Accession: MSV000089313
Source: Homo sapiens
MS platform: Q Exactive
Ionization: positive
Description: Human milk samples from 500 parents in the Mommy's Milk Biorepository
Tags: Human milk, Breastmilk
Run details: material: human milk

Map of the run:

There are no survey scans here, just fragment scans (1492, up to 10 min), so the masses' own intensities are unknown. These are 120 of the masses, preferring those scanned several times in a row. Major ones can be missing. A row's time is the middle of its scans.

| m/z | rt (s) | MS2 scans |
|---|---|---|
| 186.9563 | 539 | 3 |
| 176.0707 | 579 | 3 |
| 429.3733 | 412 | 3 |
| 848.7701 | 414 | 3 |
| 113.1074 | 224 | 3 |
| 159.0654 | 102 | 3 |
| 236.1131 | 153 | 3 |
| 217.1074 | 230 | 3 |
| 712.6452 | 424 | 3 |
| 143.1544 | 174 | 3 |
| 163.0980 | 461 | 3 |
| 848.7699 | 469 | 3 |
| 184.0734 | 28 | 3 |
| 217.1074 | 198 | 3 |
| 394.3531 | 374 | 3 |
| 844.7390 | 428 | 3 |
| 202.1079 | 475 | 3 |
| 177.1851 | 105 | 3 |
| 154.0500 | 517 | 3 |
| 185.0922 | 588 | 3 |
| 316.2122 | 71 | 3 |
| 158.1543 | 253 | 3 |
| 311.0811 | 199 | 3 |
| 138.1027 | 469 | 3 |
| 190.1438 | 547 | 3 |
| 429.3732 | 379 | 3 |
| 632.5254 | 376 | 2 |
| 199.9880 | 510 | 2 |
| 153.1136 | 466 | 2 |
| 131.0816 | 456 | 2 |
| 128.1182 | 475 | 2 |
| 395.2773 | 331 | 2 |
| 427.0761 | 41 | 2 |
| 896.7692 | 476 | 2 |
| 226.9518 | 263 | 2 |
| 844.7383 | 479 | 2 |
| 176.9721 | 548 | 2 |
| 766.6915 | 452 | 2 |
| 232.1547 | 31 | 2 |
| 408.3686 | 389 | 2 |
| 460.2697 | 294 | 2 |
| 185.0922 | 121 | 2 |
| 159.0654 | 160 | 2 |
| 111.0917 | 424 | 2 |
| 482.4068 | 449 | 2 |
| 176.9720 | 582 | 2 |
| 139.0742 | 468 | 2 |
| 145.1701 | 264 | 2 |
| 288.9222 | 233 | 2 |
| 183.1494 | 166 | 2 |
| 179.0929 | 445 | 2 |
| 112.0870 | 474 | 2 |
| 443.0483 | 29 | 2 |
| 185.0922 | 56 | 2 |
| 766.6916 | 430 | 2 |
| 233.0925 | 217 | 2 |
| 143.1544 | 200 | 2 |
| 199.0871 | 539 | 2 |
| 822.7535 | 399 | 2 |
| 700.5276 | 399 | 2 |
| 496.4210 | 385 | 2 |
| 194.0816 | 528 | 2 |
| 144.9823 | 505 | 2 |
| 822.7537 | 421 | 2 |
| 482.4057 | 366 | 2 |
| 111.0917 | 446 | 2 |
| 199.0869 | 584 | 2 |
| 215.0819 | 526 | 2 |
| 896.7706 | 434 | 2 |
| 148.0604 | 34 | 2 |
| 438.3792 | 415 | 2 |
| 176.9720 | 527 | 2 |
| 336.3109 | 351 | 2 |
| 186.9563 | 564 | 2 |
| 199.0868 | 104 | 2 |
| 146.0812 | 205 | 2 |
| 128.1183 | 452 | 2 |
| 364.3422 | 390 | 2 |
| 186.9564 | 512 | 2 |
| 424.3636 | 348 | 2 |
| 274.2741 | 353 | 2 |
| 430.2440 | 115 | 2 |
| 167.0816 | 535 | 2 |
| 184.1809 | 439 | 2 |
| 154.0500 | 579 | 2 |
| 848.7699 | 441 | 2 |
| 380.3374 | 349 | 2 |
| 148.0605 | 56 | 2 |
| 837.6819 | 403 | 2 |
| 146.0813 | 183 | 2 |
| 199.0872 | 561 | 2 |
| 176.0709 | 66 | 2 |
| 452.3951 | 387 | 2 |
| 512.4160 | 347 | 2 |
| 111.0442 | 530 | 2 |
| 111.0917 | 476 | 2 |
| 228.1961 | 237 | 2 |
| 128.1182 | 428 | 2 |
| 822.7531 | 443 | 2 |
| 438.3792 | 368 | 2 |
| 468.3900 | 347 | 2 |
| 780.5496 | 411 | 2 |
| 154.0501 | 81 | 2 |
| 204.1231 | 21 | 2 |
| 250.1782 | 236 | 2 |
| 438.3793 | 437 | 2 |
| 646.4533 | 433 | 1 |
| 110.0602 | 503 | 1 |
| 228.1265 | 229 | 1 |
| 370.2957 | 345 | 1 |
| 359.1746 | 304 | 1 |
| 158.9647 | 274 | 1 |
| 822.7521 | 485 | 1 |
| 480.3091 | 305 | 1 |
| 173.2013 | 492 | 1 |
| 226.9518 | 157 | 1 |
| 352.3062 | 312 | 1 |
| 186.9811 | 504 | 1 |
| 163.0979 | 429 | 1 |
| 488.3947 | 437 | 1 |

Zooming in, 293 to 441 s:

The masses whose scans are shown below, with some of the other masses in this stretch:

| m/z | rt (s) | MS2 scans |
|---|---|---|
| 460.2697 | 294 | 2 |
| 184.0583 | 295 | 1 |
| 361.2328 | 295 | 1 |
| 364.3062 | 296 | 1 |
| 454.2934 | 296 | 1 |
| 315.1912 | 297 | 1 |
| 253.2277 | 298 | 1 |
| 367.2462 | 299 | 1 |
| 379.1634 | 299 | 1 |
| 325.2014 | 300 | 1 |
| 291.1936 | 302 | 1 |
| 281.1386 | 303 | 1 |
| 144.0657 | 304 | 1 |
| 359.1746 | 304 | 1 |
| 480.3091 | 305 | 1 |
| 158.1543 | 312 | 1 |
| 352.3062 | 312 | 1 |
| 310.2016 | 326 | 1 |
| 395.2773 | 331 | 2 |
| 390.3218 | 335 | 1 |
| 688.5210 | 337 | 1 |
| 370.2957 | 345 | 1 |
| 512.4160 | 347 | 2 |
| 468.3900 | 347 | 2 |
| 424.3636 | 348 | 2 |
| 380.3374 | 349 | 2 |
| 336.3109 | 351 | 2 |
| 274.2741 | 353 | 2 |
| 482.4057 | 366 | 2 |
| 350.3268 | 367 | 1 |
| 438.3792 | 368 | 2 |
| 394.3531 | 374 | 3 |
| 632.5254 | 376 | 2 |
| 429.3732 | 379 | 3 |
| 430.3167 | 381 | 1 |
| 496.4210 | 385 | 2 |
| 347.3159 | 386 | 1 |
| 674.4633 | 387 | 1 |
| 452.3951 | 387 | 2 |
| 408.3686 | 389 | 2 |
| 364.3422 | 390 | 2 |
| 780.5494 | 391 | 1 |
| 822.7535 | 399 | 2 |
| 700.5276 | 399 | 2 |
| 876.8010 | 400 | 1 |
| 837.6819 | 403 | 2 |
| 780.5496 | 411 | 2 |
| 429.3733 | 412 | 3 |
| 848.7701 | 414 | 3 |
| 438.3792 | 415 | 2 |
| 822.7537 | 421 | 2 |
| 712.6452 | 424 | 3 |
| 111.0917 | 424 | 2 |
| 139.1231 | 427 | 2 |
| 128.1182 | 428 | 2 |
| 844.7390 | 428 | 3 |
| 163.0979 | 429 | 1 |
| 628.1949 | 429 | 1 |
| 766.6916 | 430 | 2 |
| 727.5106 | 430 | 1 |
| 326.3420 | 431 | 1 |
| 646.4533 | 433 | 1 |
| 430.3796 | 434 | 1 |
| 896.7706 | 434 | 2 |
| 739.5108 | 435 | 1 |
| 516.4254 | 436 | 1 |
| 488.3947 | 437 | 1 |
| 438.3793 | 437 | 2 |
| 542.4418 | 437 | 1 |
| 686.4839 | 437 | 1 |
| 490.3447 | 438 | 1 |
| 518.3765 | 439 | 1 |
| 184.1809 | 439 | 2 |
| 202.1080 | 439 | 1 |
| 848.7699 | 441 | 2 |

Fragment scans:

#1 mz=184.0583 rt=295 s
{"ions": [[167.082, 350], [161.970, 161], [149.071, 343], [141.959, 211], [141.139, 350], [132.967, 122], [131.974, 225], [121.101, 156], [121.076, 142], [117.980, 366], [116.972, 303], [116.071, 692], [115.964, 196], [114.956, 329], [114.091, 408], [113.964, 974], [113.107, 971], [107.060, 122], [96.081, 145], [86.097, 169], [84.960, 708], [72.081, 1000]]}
Tentative composition C6H11NNaO4+. Much of the strong signal is not assigned to this ion.

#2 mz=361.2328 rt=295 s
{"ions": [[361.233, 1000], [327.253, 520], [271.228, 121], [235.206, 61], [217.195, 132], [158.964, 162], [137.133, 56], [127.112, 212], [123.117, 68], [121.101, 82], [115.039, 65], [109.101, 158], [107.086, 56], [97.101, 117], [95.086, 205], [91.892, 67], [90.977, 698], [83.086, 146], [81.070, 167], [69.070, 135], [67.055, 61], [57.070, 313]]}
Small ions: 137.133 C10H17+, 127.112 C8H15O+, 123.117 C9H15+, 121.101 C9H13+, 115.039 C5H7O3+, 109.101 C8H13+, 107.086 C8H11+, 97.101 C7H13+, 95.086 C7H11+, 83.086 C6H11+, 81.070 C6H9+, 69.070 C5H9+, 67.055 C5H7+. Formula: undetermined. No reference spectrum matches.

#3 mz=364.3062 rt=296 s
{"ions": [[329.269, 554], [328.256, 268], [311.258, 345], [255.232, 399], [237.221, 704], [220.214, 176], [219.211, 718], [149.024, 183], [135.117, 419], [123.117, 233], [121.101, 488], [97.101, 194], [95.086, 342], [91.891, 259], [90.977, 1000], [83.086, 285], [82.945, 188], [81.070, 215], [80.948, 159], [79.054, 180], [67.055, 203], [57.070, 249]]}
Composition C19H42NO5+; not identified further. Class: Fatty Acyls.
Annotated peaks: 329.269: C19H37O4+ (H2O + NH3 lost); 311.258: C19H35O3+ (2 H2O + NH3 lost); 255.232: C16H31O2+; 237.221: C16H29O+; 219.211: C16H27+; 135.117: C10H15+; 123.117: C9H15+; 121.101: C9H13+; 97.101: C7H13+; 95.086: C7H11+; 83.086: C6H11+; 81.070: C6H9+; 79.054: C6H7+; 67.055: C5H7+; 57.070: C4H9+

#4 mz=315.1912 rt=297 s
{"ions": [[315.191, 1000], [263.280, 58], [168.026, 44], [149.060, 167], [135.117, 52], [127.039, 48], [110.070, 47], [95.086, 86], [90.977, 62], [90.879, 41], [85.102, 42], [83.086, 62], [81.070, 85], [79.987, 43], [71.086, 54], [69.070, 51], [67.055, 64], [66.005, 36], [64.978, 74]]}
Small ions: 135.117 C10H15+, 127.039 C6H7O3+, 95.086 C7H11+, 85.102 C6H13+, 83.086 C6H11+, 81.070 C6H9+, 71.086 C5H11+, 69.070 C5H9+, 67.055 C5H7+. Ranked ion formulas (unconfirmed): C15H27N2O5+ 0.30. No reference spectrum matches.

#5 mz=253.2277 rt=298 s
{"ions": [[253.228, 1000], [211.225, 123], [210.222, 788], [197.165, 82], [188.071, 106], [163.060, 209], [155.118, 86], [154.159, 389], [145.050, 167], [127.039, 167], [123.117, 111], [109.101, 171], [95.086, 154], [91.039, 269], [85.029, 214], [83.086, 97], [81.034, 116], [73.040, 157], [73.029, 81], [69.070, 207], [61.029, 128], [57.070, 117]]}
Mass differences fit HNCO to 210.222, C4H8 to 197.165. Small ions: 155.118 C8H15N2O+, 154.159 C10H20N+, 123.117 C9H15+, 109.101 C8H13+, 95.086 C7H11+, 83.086 C6H11+, 81.034 C5H5O+, 73.040 C2H5N2O+, 69.070 C5H9+. Formula: undetermined. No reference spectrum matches.

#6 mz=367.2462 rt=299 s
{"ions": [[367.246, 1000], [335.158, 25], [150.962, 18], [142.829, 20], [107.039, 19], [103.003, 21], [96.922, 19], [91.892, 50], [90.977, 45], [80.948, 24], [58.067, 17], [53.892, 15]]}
Composition C19H36NaO5+; not identified further. This ion alone may not settle the call.

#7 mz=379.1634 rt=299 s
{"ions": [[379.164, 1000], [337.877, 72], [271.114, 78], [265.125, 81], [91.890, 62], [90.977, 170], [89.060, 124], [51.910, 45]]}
Tentative composition C20H24N2NaO4+. This scan alone may not settle the call.

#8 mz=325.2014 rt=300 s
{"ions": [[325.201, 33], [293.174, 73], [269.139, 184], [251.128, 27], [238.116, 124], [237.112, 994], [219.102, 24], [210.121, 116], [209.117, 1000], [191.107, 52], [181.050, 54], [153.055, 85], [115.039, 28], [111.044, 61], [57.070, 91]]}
Ion C18H29O5+, likely [M+H]+ of C18H28O5; structure open.
Annotated peaks: 325.201: C18H29O5+ precursor; 293.174: C17H25O4+ (CH4O lost); 269.139: C14H21O5+ (C4H8 lost); 237.112: C13H17O4+ (C5H12O lost); 209.117: C12H17O3+; 191.107: C12H15O2+; 181.050: C9H9O4+; 153.055: C8H9O3+; 111.044: C6H7O2+; 57.070: C4H9+

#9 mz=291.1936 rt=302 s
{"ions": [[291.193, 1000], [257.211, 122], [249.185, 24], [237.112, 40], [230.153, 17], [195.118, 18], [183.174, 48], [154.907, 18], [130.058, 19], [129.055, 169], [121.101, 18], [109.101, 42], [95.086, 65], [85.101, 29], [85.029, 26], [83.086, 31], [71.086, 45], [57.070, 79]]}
Ion C16H28NaO3+, likely [M+Na]+ of C16H28O3; structure open. This ion alone may not settle the call.
Annotated peaks: 291.193: C16H28NaO3+ precursor; 249.185: C16H25O2+; 183.174: C12H23O+; 129.055: C6H9O3+; 121.101: C9H13+; 109.101: C8H13+; 95.086: C7H11+; 85.101: C6H13+; 85.029: C4H5O2+; 83.086: C6H11+; 71.086: C5H11+; 57.070: C4H9+

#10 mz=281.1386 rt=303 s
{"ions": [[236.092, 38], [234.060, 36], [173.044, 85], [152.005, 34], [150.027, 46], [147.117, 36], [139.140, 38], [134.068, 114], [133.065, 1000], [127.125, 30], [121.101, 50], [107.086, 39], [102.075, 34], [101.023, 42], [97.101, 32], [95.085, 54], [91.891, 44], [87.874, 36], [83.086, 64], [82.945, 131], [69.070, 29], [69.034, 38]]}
Ion C15H21O5+, likely [M+H]+ of C15H20O5; structure open.
Annotated peaks: 173.044: C7H9O5+; 133.065: C9H9O+; 121.101: C9H13+; 101.023: C4H5O3+; 95.085: C7H11+; 83.086: C6H11+

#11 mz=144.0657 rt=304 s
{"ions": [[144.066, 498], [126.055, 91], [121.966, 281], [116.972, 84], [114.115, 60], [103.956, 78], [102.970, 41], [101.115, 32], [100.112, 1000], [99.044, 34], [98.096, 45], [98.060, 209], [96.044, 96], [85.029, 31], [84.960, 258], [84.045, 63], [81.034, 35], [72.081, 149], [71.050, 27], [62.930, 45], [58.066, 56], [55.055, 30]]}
Composition C6H10NO3+; not identified further. This ion alone may not settle the call. Much of the strong signal is not assigned to this ion.

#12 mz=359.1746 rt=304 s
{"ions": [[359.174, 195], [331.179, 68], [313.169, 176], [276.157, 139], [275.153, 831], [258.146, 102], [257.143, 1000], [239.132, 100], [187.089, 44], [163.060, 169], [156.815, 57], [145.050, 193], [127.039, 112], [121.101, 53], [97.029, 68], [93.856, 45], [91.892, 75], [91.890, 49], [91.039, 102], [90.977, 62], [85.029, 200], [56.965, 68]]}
Mass differences fit CH2O2 to 313.169. Small ions: 145.050 C6H9O4+, 127.039 C6H7O3+, 121.101 C9H13+, 97.029 C5H5O2+, 91.039 C3H7O3+, 85.029 C4H5O2+. Ranked ion formulas (unconfirmed): C14H33O6P2+ 0.14. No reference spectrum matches.

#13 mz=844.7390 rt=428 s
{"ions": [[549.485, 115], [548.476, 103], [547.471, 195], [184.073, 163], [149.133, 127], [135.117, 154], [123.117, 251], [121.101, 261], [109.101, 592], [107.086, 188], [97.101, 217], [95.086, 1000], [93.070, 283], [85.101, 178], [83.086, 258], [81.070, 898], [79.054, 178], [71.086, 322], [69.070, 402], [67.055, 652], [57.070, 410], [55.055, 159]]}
Ion C53H98NO6+, likely [M+NH4]+ of C53H94O6; structure open.
Annotated peaks: 547.471: C35H63O4+; 149.133: C11H17+; 135.117: C10H15+; 123.117: C9H15+; 121.101: C9H13+; 109.101: C8H13+; 107.086: C8H11+; 97.101: C7H13+; 95.086: C7H11+; 93.070: C7H9+; 85.101: C6H13+; 83.086: C6H11+; 81.070: C6H9+; 79.054: C6H7+; 71.086: C5H11+; 69.070: C5H9+; 67.055: C5H7+; 57.070: C4H9+; 55.055: C4H7+

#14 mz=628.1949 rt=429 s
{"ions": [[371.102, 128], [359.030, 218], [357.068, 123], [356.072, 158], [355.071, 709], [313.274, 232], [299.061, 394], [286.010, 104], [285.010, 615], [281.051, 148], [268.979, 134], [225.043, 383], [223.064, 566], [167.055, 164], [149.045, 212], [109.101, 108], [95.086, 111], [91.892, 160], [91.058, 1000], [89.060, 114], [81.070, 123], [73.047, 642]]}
Small ions: 149.045 C5H9O5+, 109.101 C8H13+, 95.086 C7H11+, 89.060 C4H9O2+, 81.070 C6H9+. Formula: undetermined. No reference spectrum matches.

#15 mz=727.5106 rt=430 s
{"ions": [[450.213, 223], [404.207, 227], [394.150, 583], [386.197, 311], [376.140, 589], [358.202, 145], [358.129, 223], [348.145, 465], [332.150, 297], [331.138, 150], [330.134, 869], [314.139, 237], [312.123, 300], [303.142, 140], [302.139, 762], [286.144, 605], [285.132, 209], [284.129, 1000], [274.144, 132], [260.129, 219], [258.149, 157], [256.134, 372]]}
Ranked ion formulas (unconfirmed): C39H71N2O10+ 0.57. Under C39H71N2O10+: fragments: 394.150 C19H24NO8+, 386.197 C22H28NO5+, 376.140 C19H22NO7+, 358.202 C21H28NO4+, 358.129 C19H20NO6+, 348.145 C18H22NO6+, 332.150 C18H22NO5+, 330.134 C18H20NO5+, 314.139 C18H20NO4+, 312.123 C18H18NO4+, 302.139 C17H20NO4+, 286.144 C17H20NO3+, 284.129 C17H18NO3+, 274.144 C16H20NO3+, 260.129 C15H18NO3+, 258.149 C16H20NO2+, 256.134 C16H18NO2+. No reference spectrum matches.

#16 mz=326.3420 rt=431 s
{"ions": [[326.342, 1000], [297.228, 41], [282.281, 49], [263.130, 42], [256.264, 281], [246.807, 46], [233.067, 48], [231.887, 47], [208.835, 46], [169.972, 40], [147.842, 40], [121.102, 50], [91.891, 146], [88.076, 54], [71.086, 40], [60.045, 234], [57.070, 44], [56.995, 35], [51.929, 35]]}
[M+H]+ of C21H43NO; probably amylamine-C16:0, CCCCCCCCCCCCCCCC(=O)NCCCCC or a near isomer.
Annotated peaks: 326.342: C21H44NO+ precursor; 256.264: C16H34NO+ (C5H10 lost); 121.102: C9H13+; 88.076: C4H10NO+; 71.086: C5H11+; 60.045: C2H6NO+; 57.070: C4H9+

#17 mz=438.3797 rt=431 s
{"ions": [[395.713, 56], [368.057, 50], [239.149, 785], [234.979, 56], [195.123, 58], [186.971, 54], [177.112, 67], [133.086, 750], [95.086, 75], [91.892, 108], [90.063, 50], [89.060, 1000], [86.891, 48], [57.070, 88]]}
Ion C23H52NO6+, likely [M+NH4]+ of C23H48O6; structure open. Class: Organooxygen compounds.
Ranked candidates for C23H48O6 [M+NH4]+: 2-[2-[2-[2-(2-tridecoxyethoxy)ethoxy]ethoxy]ethoxy]ethanol, CCCCCCCCCCCCCOCCOCCOCCOCCOCCO, p=13%; CCCCCCCCCCCC(C)OCCOCCOCCOCCOCCO (in silico), p=8%; CCCCCCCC(CCCCC)OCCOCCOCCOCCOCCO, p=3%; other, p=76%
Annotated peaks: 239.149: C10H23O6+; 195.123: C8H19O5+; 95.086: C7H11+; 57.070: C4H9+

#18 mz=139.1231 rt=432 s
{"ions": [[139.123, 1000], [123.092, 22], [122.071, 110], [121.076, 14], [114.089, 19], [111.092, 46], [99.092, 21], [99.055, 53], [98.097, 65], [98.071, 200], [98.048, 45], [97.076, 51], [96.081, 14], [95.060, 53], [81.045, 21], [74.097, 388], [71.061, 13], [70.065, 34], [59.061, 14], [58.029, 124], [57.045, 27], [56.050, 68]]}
Tentative composition C8H15N2+. This scan alone may not settle the call.
Annotated peaks: 139.123: C8H15N2+ precursor; 123.092: C7H11N2+ (CH4 lost); 111.092: C6H11N2+ (C2H4 lost); 99.092: C5H11N2+ (C3H4 lost); 98.097: C6H12N+ (C2H3N lost); 97.076: C5H9N2+ (C3H6 lost); 95.060: C5H7N2+ (C3H8 lost); 81.045: C4H5N2+ (C4H10 lost); 74.097: C4H12N+ (C4H3N lost); 70.065: C4H8N+ (C4H7N lost); 57.045: C2H5N2+ (C6H10 lost); 56.050: C3H6N+ (C5H9N lost)

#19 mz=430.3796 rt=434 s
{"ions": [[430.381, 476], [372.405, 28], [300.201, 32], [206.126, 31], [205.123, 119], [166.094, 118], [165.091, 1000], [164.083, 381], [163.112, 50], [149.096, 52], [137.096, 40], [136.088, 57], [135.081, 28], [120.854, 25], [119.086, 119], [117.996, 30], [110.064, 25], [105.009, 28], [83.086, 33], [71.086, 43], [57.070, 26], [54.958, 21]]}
Small ions: 165.091 C10H13O2+, 163.112 C11H15O+, 149.096 C10H13O+, 119.086 C9H11+. Formula: undetermined. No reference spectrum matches.

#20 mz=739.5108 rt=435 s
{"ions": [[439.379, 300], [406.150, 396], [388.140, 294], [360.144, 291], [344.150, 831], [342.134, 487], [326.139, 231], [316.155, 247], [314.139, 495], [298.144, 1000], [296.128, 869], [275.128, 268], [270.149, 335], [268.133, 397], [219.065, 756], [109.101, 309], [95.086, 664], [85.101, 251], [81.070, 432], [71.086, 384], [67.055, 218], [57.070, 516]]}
Ranked ion formulas (unconfirmed): C40H71N2O10+ 0.59. Under C40H71N2O10+: fragment formulas: 439.379 C27H51O4+, 406.150 C20H24NO8+, 388.140 C20H22NO7+, 360.144 C19H22NO6+, 344.150 C19H22NO5+, 342.134 C19H20NO5+, 326.139 C19H20NO4+, 316.155 C18H22NO4+, 314.139 C18H20NO4+, 298.144 C18H20NO3+, 296.128 C18H18NO3+, 275.128 C16H19O4+, 270.149 C17H20NO2+, 268.133 C17H18NO2+, 219.065 C12H11O4+, 109.101 C8H13+, 95.086 C7H11+, 85.101 C6H13+, 81.070 C6H9+, 71.086 C5H11+, 67.055 C5H7+, 57.070 C4H9+. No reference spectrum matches.

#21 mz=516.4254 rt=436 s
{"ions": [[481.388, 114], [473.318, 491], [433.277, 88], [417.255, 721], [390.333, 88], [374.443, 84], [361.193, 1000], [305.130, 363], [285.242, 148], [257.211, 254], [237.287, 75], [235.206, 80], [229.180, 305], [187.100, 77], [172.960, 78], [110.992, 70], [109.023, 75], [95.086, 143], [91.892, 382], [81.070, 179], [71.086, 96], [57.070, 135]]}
Composition C29H58NO6+; not identified further. This scan alone may not settle the call. Much of the strong signal is not assigned to this ion.

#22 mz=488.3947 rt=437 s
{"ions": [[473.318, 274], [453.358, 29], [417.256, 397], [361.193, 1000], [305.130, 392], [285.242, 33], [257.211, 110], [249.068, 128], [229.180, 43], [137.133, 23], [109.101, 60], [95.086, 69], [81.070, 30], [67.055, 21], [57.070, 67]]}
Composition C27H54NO6+; not identified further. This scan alone may not settle the call. Much of the strong signal is not assigned to this ion.

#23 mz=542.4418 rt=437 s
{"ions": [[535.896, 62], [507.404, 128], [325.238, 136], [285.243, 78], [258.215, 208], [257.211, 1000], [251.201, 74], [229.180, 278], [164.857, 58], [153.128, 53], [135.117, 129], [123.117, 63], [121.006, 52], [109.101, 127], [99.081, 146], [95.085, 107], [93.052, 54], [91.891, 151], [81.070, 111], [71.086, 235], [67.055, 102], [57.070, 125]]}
Ion C31H60NO6+, likely [M+NH4]+ of C31H56O6; structure open. Class: Glycerolipids.
Annotated peaks: 507.404: C31H55O5+ (H2O + NH3 lost); 325.238: C19H33O4+; 285.243: C17H33O3+; 257.211: C15H29O3+; 251.201: C16H27O2+; 229.180: C13H25O3+; 153.128: C10H17O+; 135.117: C10H15+; 123.117: C9H15+; 109.101: C8H13+; 99.081: C6H11O+; 95.085: C7H11+; 81.070: C6H9+; 71.086: C5H11+; 67.055: C5H7+; 57.070: C4H9+

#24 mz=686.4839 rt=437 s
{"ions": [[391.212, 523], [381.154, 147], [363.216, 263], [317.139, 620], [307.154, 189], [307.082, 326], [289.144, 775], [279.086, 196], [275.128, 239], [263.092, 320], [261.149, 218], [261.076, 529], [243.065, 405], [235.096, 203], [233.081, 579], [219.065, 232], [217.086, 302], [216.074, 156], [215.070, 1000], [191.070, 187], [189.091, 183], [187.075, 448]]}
Tentative composition C37H68NO10+. This scan alone may not settle the call.
Annotated peaks: 363.216: C21H31O5+; 317.139: C18H21O5+; 307.154: C17H23O5+; 307.082: C15H15O7+; 289.144: C17H21O4+; 279.086: C14H15O6+; 275.128: C16H19O4+; 263.092: C14H15O5+; 261.149: C16H21O3+; 261.076: C14H13O5+; 243.065: C14H11O4+; 235.096: C13H15O4+; 233.081: C13H13O4+; 219.065: C12H11O4+; 217.086: C13H13O3+; 215.070: C13H11O3+; 191.070: C11H11O3+; 189.091: C12H13O2+; 187.075: C12H11O2+

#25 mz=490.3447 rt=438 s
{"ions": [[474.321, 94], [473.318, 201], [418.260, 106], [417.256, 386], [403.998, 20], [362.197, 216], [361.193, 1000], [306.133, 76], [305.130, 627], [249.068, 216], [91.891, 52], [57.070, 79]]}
Tentative composition C29H49NO3P+. Class: Benzene and substituted derivatives. This scan alone may not settle the call.
Ranked candidates for C29H45O3P [M+NH4]+: bis(2,4-ditert-butylphenyl) methyl phosphite, COP(Oc1ccc(C(C)(C)C)cc1C(C)(C)C)Oc1ccc(C(C)(C)C)cc1C(C)(C)C, p=29%; CC(C)(C)c1ccc(OP(C)(=O)Oc2ccc(C(C)(C)C)cc2C(C)(C)C)c(C(C)(C)C)c1, p=8%; other, p=63%
Annotated peaks: 473.318: C29H46O3P+ (NH3 lost); 417.256: C25H38O3P+ (C4H11N lost); 361.193: C21H30O3P+; 305.130: C17H22O3P+; 249.068: C13H14O3P+; 57.070: C4H9+

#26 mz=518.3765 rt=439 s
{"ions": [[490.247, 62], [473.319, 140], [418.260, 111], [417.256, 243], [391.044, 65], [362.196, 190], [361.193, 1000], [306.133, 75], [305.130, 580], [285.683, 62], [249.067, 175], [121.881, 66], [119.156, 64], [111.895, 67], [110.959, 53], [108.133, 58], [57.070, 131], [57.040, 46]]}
Mass differences fit C2H7N to 473.319. Small ions: 57.070 C4H9+. Ranked ion formulas (unconfirmed): C31H53NO3P+ 0.16. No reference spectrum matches.

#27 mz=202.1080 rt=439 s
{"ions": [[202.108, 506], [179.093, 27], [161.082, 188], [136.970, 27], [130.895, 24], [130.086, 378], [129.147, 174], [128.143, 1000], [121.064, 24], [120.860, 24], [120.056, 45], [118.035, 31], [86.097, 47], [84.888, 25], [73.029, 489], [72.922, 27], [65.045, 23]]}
Composition C9H16NO4+; not identified further. This scan alone may not settle the call.

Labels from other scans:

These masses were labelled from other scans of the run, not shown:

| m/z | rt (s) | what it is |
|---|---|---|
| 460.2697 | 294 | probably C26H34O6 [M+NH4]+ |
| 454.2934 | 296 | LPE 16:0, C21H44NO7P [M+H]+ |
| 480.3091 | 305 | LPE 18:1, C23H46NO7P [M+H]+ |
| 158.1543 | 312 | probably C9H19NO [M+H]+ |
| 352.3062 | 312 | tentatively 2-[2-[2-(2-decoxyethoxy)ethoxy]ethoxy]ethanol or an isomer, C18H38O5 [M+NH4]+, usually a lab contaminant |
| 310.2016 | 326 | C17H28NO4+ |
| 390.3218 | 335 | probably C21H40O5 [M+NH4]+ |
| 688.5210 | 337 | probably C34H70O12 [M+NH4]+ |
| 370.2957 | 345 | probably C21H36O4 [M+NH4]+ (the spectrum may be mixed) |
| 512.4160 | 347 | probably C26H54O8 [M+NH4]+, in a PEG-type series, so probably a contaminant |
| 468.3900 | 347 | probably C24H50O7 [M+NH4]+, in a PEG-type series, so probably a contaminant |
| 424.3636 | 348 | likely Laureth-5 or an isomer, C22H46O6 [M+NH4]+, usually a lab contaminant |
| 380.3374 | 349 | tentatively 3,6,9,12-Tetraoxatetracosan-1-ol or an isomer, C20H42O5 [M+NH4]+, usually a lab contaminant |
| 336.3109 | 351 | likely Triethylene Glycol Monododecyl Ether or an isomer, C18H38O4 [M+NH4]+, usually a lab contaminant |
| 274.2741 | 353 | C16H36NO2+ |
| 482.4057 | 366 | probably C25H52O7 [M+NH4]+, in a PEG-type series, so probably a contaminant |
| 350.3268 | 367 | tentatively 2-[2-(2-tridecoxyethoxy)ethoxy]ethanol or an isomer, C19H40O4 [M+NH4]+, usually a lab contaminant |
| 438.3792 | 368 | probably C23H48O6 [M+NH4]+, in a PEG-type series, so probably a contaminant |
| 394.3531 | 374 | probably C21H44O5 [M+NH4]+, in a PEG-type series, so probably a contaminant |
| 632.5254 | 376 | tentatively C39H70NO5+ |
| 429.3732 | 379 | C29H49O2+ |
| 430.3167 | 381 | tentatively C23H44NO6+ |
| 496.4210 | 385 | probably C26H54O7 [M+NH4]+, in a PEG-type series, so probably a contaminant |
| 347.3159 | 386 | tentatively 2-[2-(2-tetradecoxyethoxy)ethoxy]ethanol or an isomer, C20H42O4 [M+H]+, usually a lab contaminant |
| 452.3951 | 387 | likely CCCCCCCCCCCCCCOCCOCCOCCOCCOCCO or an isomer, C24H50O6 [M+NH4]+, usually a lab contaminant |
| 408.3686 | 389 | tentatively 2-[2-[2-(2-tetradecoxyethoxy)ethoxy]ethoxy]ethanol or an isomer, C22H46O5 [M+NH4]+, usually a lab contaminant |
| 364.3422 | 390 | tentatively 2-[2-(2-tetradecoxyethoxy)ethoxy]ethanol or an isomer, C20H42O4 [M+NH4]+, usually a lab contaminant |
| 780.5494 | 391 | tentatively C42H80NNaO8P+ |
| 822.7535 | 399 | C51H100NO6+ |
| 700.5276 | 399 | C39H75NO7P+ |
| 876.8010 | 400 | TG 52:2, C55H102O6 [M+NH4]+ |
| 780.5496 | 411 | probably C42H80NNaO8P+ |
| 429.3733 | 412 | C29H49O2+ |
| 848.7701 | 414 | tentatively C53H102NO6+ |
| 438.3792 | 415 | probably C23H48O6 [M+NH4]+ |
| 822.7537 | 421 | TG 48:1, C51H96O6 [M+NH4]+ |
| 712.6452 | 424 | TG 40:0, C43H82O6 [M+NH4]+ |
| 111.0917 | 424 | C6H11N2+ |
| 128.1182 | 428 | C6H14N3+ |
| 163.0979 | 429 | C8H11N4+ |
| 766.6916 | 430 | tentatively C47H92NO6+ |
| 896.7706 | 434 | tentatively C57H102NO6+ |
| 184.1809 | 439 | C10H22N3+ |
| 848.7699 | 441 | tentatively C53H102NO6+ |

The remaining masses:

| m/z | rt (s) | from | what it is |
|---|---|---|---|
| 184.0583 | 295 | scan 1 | tentatively C6H11NNaO4+ (the spectrum may be mixed) |
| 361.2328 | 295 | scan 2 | no label |
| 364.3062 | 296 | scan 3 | C19H42NO5+ |
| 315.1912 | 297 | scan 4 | no label |
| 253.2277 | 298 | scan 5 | no label |
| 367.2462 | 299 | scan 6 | probably C19H36NaO5+ |
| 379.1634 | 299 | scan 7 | tentatively C20H24N2NaO4+ |
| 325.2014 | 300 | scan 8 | probably C18H28O5 [M+H]+ |
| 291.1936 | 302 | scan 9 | probably C16H28O3 [M+Na]+ |
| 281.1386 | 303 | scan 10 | probably C15H20O5 [M+H]+ |
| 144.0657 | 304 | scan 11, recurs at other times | probably C6H10NO3+ (the spectrum may be mixed) (perhaps background, or a peak's tail) |
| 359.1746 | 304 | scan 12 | no label |
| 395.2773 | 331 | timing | probably [M+Na]+ of the molecule that gives 390.3218 (C21H40O5) |
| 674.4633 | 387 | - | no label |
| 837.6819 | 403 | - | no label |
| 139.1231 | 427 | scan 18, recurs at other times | tentatively C8H15N2+ (perhaps background, or a peak's tail) |
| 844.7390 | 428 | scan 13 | probably C53H94O6 [M+NH4]+ |
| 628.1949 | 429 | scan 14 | no label |
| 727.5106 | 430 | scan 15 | no label |
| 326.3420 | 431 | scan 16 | likely amylamine-C16:0 or an isomer, C21H43NO [M+H]+, usually a lab contaminant |
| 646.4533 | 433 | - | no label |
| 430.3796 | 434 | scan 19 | no label |
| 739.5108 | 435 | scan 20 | no label |
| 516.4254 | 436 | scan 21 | probably C29H58NO6+ (the spectrum may be mixed) |
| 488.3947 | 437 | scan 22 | probably C27H54NO6+ (the spectrum may be mixed) |
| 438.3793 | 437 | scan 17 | probably C23H48O6 [M+NH4]+ |
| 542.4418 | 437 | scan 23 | probably C31H56O6 [M+NH4]+ |
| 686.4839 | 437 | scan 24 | tentatively C37H68NO10+ |
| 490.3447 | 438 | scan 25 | tentatively C29H49NO3P+ |
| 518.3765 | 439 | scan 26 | no label |
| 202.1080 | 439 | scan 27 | probably C9H16NO4+ |

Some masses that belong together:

- At 335 s, 2 masses probably come from one molecule, C21H40O5: 390.3218 [M+NH4]+ and 395.2773 [M+Na]+.